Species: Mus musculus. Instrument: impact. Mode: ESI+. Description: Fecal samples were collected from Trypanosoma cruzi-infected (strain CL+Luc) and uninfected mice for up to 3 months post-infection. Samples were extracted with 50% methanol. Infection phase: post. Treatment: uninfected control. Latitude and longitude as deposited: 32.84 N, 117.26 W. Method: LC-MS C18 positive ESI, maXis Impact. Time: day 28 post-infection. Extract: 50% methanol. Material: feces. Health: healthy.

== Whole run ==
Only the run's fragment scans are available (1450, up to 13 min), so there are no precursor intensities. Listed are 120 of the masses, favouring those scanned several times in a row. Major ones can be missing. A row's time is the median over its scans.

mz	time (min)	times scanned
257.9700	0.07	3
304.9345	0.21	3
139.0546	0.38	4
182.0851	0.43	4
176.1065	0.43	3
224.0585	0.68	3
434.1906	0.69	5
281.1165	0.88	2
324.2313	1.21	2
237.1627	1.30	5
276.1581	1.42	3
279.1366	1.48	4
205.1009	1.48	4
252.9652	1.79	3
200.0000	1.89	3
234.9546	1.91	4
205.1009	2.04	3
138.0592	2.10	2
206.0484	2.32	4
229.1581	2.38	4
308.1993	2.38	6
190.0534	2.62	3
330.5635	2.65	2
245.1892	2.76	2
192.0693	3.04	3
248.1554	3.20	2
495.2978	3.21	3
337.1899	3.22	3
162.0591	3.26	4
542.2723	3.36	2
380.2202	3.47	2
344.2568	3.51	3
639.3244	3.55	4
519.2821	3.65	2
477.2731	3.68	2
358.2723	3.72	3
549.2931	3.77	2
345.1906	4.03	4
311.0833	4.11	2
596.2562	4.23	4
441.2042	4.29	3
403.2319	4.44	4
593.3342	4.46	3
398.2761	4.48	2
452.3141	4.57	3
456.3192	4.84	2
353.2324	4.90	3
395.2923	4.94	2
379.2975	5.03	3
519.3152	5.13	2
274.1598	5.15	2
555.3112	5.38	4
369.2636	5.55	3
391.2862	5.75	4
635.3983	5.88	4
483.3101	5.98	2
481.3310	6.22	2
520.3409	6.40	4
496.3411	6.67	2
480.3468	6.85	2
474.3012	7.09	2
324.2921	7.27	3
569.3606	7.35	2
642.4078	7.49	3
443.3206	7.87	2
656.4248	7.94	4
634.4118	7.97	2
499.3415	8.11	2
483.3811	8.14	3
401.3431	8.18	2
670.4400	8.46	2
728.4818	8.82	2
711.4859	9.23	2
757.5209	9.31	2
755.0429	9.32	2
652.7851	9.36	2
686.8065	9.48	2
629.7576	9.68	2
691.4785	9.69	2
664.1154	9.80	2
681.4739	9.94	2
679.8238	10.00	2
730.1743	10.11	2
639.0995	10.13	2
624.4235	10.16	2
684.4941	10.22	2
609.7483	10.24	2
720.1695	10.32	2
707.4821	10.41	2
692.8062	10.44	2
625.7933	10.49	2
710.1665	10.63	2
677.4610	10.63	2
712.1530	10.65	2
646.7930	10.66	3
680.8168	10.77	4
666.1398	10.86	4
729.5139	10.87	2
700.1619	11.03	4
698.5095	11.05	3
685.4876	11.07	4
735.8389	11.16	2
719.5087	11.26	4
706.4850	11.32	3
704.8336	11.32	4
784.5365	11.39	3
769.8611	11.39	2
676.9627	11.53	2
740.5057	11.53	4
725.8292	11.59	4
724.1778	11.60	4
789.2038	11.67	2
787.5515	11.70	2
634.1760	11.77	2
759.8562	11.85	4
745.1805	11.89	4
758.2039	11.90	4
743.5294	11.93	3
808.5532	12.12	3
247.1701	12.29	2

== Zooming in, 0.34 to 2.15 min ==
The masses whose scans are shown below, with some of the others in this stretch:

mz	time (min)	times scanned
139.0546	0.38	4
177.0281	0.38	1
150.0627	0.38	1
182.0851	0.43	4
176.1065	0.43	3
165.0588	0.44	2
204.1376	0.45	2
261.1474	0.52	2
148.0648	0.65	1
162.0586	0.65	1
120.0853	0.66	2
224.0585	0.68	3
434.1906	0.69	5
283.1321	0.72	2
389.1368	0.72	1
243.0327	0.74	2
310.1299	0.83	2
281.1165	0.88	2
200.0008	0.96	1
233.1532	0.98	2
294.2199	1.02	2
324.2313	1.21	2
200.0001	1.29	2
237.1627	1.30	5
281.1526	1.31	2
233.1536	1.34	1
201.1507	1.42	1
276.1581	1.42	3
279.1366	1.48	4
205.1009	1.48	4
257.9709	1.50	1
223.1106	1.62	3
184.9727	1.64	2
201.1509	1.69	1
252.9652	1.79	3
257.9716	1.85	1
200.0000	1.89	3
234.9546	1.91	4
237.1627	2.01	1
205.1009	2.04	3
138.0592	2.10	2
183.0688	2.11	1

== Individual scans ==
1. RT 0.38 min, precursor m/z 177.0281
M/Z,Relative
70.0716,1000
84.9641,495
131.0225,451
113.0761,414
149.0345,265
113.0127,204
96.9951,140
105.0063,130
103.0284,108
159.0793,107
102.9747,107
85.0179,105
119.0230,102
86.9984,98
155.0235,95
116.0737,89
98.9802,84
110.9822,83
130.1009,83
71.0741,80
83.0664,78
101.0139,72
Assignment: Mass differences fit CO to 149.0345, CH2O2 to 131.0225, CH2O2 + H2O to 113.0127, C2H2O3 to 103.0284.

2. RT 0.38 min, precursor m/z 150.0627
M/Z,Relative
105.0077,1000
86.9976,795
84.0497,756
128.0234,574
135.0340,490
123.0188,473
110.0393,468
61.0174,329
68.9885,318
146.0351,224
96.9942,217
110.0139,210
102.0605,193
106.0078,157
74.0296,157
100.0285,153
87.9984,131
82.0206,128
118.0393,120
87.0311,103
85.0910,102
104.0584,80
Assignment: Unassigned.

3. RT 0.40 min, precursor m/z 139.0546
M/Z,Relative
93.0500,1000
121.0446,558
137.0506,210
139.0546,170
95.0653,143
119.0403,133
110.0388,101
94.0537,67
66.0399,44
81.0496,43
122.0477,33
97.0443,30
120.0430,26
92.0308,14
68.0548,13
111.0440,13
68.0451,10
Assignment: Tentative formulas, best first: C3H11N2O2S+, score 0.43. Mass differences fit H2O to 121.0446, CO2 to 95.0653, CH2O2 to 93.0500.

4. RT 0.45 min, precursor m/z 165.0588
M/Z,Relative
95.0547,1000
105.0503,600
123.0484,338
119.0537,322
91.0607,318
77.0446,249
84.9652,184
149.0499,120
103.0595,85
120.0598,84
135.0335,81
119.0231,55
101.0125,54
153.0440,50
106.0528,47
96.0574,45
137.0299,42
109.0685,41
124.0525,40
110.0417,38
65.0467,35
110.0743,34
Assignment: Mass differences fit C2H2O to 123.0484, CH2O2 to 119.0537.

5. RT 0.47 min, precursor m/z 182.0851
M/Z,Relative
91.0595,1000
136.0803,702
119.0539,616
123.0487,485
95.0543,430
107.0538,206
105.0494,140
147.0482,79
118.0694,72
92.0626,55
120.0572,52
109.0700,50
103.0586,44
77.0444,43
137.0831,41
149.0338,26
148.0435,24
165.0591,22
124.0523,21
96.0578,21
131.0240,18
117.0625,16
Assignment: Tentative formulas, best first: C6H16NO3S+, score 0.89. If right, neutral C6H15NO3S, [M+H]+. Under C6H16NO3S+: fragment formulas: 147.0482 C6H11O2S+, 136.0803 C5H14NOS+, 123.0487 C4H11O2S+, 119.0539 C5H11OS+, 118.0694 C5H12NS+, 107.0538 C4H11OS+, 103.0586 C5H11S+, 91.0595 C4H11S+. Mass differences fit CH2O2 to 136.0803, C2H5NO2 to 107.0538.

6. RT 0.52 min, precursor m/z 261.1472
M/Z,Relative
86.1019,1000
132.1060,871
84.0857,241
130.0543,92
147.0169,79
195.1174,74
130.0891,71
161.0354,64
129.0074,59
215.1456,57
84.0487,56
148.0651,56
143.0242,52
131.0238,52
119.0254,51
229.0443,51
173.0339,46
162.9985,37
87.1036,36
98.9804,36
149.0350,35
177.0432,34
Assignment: Best ion formula, uncertain: C11H21N2O5+. This spectrum alone may not be enough to confirm it. Some main peaks are unassigned, so the spectrum may be mixed.

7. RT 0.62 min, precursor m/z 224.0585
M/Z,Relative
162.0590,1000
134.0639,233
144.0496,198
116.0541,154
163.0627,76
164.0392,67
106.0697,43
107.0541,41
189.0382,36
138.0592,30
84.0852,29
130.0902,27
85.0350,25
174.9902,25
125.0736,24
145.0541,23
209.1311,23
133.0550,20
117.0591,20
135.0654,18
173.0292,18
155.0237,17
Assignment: Best ion formula, uncertain: C10H10NO5+. A better scan would help confirm this. Some main peaks are unassigned, so the spectrum may be mixed.

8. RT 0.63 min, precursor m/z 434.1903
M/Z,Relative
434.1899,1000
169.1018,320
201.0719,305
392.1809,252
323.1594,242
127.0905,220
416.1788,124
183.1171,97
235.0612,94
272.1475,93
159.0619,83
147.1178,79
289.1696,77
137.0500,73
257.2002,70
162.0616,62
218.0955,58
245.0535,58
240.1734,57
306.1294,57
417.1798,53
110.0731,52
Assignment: Likely formula C17H31N5O4S2 ([M+H]+, ion C17H32N5O4S2+). A better scan would help confirm this. (p = 0.81).
Fragment ions:
147.1178 C11H15+
169.1018 C13H13+
183.1171 C14H15+
245.0535 C8H13N4OS2+
306.1294 C15H20N3O2S+
323.1594 C12H27N4O2S2+
392.1809 C15H30N5O3S2+ (loss of C2H2O)
416.1788 C17H30N5O3S2+ (loss of H2O)
434.1899 precursor

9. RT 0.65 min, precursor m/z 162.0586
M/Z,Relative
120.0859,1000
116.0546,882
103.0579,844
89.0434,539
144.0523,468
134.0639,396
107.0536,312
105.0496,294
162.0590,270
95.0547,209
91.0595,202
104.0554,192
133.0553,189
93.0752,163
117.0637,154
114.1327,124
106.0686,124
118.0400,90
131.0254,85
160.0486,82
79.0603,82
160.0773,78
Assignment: Likely formula C6H11NO2S ([M+H]+, ion C6H12NO2S+). A better scan would help confirm this. (p = 0.80).
Fragment ions:
89.0434 C4H9S+ (loss of C2H3NO2)
91.0595 C4H11S+ (loss of C2HNO2)
103.0579 C5H11S+ (loss of CHNO2)
106.0686 C4H12NS+ (loss of C2O2)
107.0536 C4H11OS+ (loss of C2HNO)
116.0546 C5H10NS+ (loss of CH2O2)
134.0639 C5H12NOS+ (loss of CO)
162.0590 precursor

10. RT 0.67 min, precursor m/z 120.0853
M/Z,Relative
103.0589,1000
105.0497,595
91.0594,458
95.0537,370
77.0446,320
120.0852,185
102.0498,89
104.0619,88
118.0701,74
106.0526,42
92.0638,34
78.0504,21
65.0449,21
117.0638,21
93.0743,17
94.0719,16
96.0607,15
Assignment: Best ion formula, uncertain: C5H14NS+. This spectrum alone may not be enough to confirm it. (p = 0.68).
Fragment ions:
91.0594 C4H11S+ (loss of CH3N)
103.0589 C5H11S+ (loss of NH3)
120.0852 precursor

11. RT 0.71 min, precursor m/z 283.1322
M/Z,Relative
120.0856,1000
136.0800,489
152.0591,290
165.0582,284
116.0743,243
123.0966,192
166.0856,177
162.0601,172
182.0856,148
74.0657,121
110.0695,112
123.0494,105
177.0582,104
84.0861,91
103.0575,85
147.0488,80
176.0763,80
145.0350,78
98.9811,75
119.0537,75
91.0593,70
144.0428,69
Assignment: Best ion formula, uncertain: C13H19N2O5+.

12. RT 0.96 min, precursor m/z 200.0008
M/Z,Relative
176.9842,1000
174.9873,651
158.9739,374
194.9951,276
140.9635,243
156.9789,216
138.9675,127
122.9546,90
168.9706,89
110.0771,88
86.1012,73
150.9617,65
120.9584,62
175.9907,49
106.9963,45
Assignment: Reads as inorganic or metal-containing ion. (p = 0.80)

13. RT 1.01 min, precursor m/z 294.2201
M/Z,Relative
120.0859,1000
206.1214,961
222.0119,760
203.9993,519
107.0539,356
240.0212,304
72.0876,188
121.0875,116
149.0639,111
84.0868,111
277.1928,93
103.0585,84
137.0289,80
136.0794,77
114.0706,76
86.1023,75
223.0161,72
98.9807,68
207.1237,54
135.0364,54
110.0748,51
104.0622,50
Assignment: Best ion formula, uncertain: C16H28N3O2+. A better scan would help confirm this. Some main peaks are unassigned, so the spectrum may be mixed.

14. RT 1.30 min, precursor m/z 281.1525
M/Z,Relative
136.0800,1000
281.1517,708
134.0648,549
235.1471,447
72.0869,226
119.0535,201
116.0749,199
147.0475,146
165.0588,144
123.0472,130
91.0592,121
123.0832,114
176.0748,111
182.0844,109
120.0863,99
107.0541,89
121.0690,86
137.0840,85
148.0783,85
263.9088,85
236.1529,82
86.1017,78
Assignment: Best ion formula, uncertain: C14H21N2O4+. Some main peaks are unassigned, so the spectrum may be mixed.

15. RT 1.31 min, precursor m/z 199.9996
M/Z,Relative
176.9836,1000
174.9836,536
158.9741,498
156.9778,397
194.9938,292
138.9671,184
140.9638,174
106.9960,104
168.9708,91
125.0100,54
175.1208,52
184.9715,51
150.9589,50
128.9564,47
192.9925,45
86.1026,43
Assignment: Reads as inorganic or metal-containing ion. (p = 0.80)

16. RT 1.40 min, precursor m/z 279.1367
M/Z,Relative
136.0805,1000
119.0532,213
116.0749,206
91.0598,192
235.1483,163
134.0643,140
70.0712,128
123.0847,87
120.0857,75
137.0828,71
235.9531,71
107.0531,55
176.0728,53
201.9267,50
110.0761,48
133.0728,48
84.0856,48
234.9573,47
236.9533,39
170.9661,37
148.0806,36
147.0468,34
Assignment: Best ion formula, uncertain: C14H19N2O4+. A better scan would help confirm this. Some main peaks are unassigned, so the spectrum may be mixed.

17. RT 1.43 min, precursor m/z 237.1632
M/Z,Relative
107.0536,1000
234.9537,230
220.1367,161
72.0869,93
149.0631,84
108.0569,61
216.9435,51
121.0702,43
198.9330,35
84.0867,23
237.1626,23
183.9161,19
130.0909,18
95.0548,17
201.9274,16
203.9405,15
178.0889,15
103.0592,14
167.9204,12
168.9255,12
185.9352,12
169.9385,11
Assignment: Tentative formulas, best first: C10H25N2O2S+, score 0.67. If right, neutral C10H24N2O2S, [M+H]+. Under C10H25N2O2S+: assigned ions: 220.1367 C10H22NO2S+, 149.0631 C6H13O2S+, 121.0702 C5H13OS+, 107.0536 C4H11OS+. Mass differences fit NH3 to 220.1367.

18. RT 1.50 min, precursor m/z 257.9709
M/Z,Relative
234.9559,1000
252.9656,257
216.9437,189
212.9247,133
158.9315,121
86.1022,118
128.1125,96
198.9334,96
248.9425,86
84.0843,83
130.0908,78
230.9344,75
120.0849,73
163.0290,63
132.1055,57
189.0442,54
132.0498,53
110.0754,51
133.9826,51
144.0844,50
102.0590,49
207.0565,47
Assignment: Reads as inorganic or metal-containing ion. (p = 0.80)

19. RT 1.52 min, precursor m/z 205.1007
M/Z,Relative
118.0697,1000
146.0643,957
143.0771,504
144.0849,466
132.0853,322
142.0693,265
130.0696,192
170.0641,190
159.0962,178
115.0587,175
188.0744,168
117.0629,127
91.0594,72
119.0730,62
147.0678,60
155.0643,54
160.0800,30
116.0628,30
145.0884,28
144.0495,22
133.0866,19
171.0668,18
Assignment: Likely formula C11H12N2O2 ([M+H]+, ion C11H13N2O2+). Some main peaks are unassigned, so the spectrum may be mixed.

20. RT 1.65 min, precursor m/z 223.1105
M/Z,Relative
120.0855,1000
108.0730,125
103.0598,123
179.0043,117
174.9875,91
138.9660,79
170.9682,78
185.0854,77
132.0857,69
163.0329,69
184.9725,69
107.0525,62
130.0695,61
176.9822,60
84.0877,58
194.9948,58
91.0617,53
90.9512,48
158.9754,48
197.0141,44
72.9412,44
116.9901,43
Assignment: Best ion formula, uncertain: C11H15N2O3+. Some main peaks are unassigned, so the spectrum may be mixed.

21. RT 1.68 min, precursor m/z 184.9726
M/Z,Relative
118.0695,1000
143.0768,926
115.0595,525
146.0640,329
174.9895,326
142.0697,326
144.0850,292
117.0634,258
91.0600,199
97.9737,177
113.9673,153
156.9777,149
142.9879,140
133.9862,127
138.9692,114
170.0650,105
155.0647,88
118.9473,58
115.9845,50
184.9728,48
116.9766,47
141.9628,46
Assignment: Reads as inorganic or metal-containing ion. A better scan would help confirm this. (p = 0.78)

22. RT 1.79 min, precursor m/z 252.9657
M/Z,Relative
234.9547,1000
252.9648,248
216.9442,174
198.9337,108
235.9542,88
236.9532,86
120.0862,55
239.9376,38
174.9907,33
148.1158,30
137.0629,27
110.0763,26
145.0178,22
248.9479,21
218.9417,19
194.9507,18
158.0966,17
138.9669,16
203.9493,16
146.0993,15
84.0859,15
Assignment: Reads as inorganic or metal-containing ion. (p = 0.80)

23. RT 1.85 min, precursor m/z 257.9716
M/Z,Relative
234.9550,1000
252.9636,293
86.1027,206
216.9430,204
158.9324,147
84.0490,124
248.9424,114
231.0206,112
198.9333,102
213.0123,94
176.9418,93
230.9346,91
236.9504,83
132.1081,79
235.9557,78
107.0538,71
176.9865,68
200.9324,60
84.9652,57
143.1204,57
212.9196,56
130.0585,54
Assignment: Reads as inorganic or metal-containing ion. (p = 0.80)

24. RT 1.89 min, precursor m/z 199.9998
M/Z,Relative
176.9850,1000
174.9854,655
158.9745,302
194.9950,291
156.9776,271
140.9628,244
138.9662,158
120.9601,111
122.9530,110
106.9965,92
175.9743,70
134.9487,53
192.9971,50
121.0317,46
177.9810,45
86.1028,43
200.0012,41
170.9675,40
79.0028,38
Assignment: Reads as inorganic or metal-containing ion. (p = 0.80)

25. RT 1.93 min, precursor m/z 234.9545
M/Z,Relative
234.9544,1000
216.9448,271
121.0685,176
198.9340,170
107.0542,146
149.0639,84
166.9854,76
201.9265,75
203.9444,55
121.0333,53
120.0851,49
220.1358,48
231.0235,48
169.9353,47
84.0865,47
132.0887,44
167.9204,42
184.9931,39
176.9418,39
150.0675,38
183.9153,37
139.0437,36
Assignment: Reads as inorganic or metal-containing ion. (p = 0.80)

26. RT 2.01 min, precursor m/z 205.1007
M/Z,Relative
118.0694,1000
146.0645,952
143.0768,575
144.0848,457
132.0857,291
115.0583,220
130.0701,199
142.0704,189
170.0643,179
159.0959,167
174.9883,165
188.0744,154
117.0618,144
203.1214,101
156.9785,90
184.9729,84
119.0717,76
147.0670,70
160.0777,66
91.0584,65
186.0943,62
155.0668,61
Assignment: Likely formula C11H12N2O2 ([M+H]+, ion C11H13N2O2+). Some main peaks are unassigned, so the spectrum may be mixed.

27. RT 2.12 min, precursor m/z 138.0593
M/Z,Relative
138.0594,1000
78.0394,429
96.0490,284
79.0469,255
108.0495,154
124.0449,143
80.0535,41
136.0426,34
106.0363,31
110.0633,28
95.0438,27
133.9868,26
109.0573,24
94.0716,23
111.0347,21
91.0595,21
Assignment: Mass differences fit CH2O to 108.0495, C2H2O to 96.0490.

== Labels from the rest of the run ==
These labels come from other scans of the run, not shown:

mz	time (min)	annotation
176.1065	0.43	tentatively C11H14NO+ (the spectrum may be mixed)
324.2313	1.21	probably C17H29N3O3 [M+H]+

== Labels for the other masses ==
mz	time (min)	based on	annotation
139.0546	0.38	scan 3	not assigned
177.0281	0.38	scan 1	not assigned
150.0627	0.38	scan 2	not assigned
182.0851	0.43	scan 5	not assigned
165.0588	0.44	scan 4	not assigned
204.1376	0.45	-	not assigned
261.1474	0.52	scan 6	tentatively C11H21N2O5+ (the spectrum may be mixed)
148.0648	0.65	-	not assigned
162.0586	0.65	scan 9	probably C6H11NO2S [M+H]+
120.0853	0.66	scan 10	tentatively C5H14NS+
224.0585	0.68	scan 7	tentatively C10H10NO5+ (the spectrum may be mixed)
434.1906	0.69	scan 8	probably C17H31N5O4S2 [M+H]+
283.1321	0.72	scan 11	tentatively C13H19N2O5+
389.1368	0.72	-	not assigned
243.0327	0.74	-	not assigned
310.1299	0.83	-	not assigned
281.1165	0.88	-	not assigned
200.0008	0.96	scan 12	probably an inorganic or metal-containing ion
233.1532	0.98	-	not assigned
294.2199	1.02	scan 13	tentatively C16H28N3O2+ (the spectrum may be mixed)
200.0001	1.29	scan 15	probably an inorganic or metal-containing ion
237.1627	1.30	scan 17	not assigned
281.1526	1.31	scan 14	tentatively C14H21N2O4+ (the spectrum may be mixed)
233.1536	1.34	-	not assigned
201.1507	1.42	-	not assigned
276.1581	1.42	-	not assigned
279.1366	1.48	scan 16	tentatively C14H19N2O4+ (the spectrum may be mixed)
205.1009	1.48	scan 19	probably C11H12N2O2 [M+H]+ (the spectrum may be mixed)
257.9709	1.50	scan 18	probably an inorganic or metal-containing ion
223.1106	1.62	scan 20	tentatively C11H15N2O3+ (the spectrum may be mixed)
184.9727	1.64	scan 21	probably an inorganic or metal-containing ion
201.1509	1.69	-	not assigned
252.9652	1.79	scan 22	probably an inorganic or metal-containing ion
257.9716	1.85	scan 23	probably an inorganic or metal-containing ion
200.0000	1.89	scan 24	probably an inorganic or metal-containing ion
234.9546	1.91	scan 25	probably an inorganic or metal-containing ion
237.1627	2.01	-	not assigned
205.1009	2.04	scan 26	probably C11H12N2O2 [M+H]+ (the spectrum may be mixed)
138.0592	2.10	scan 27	not assigned
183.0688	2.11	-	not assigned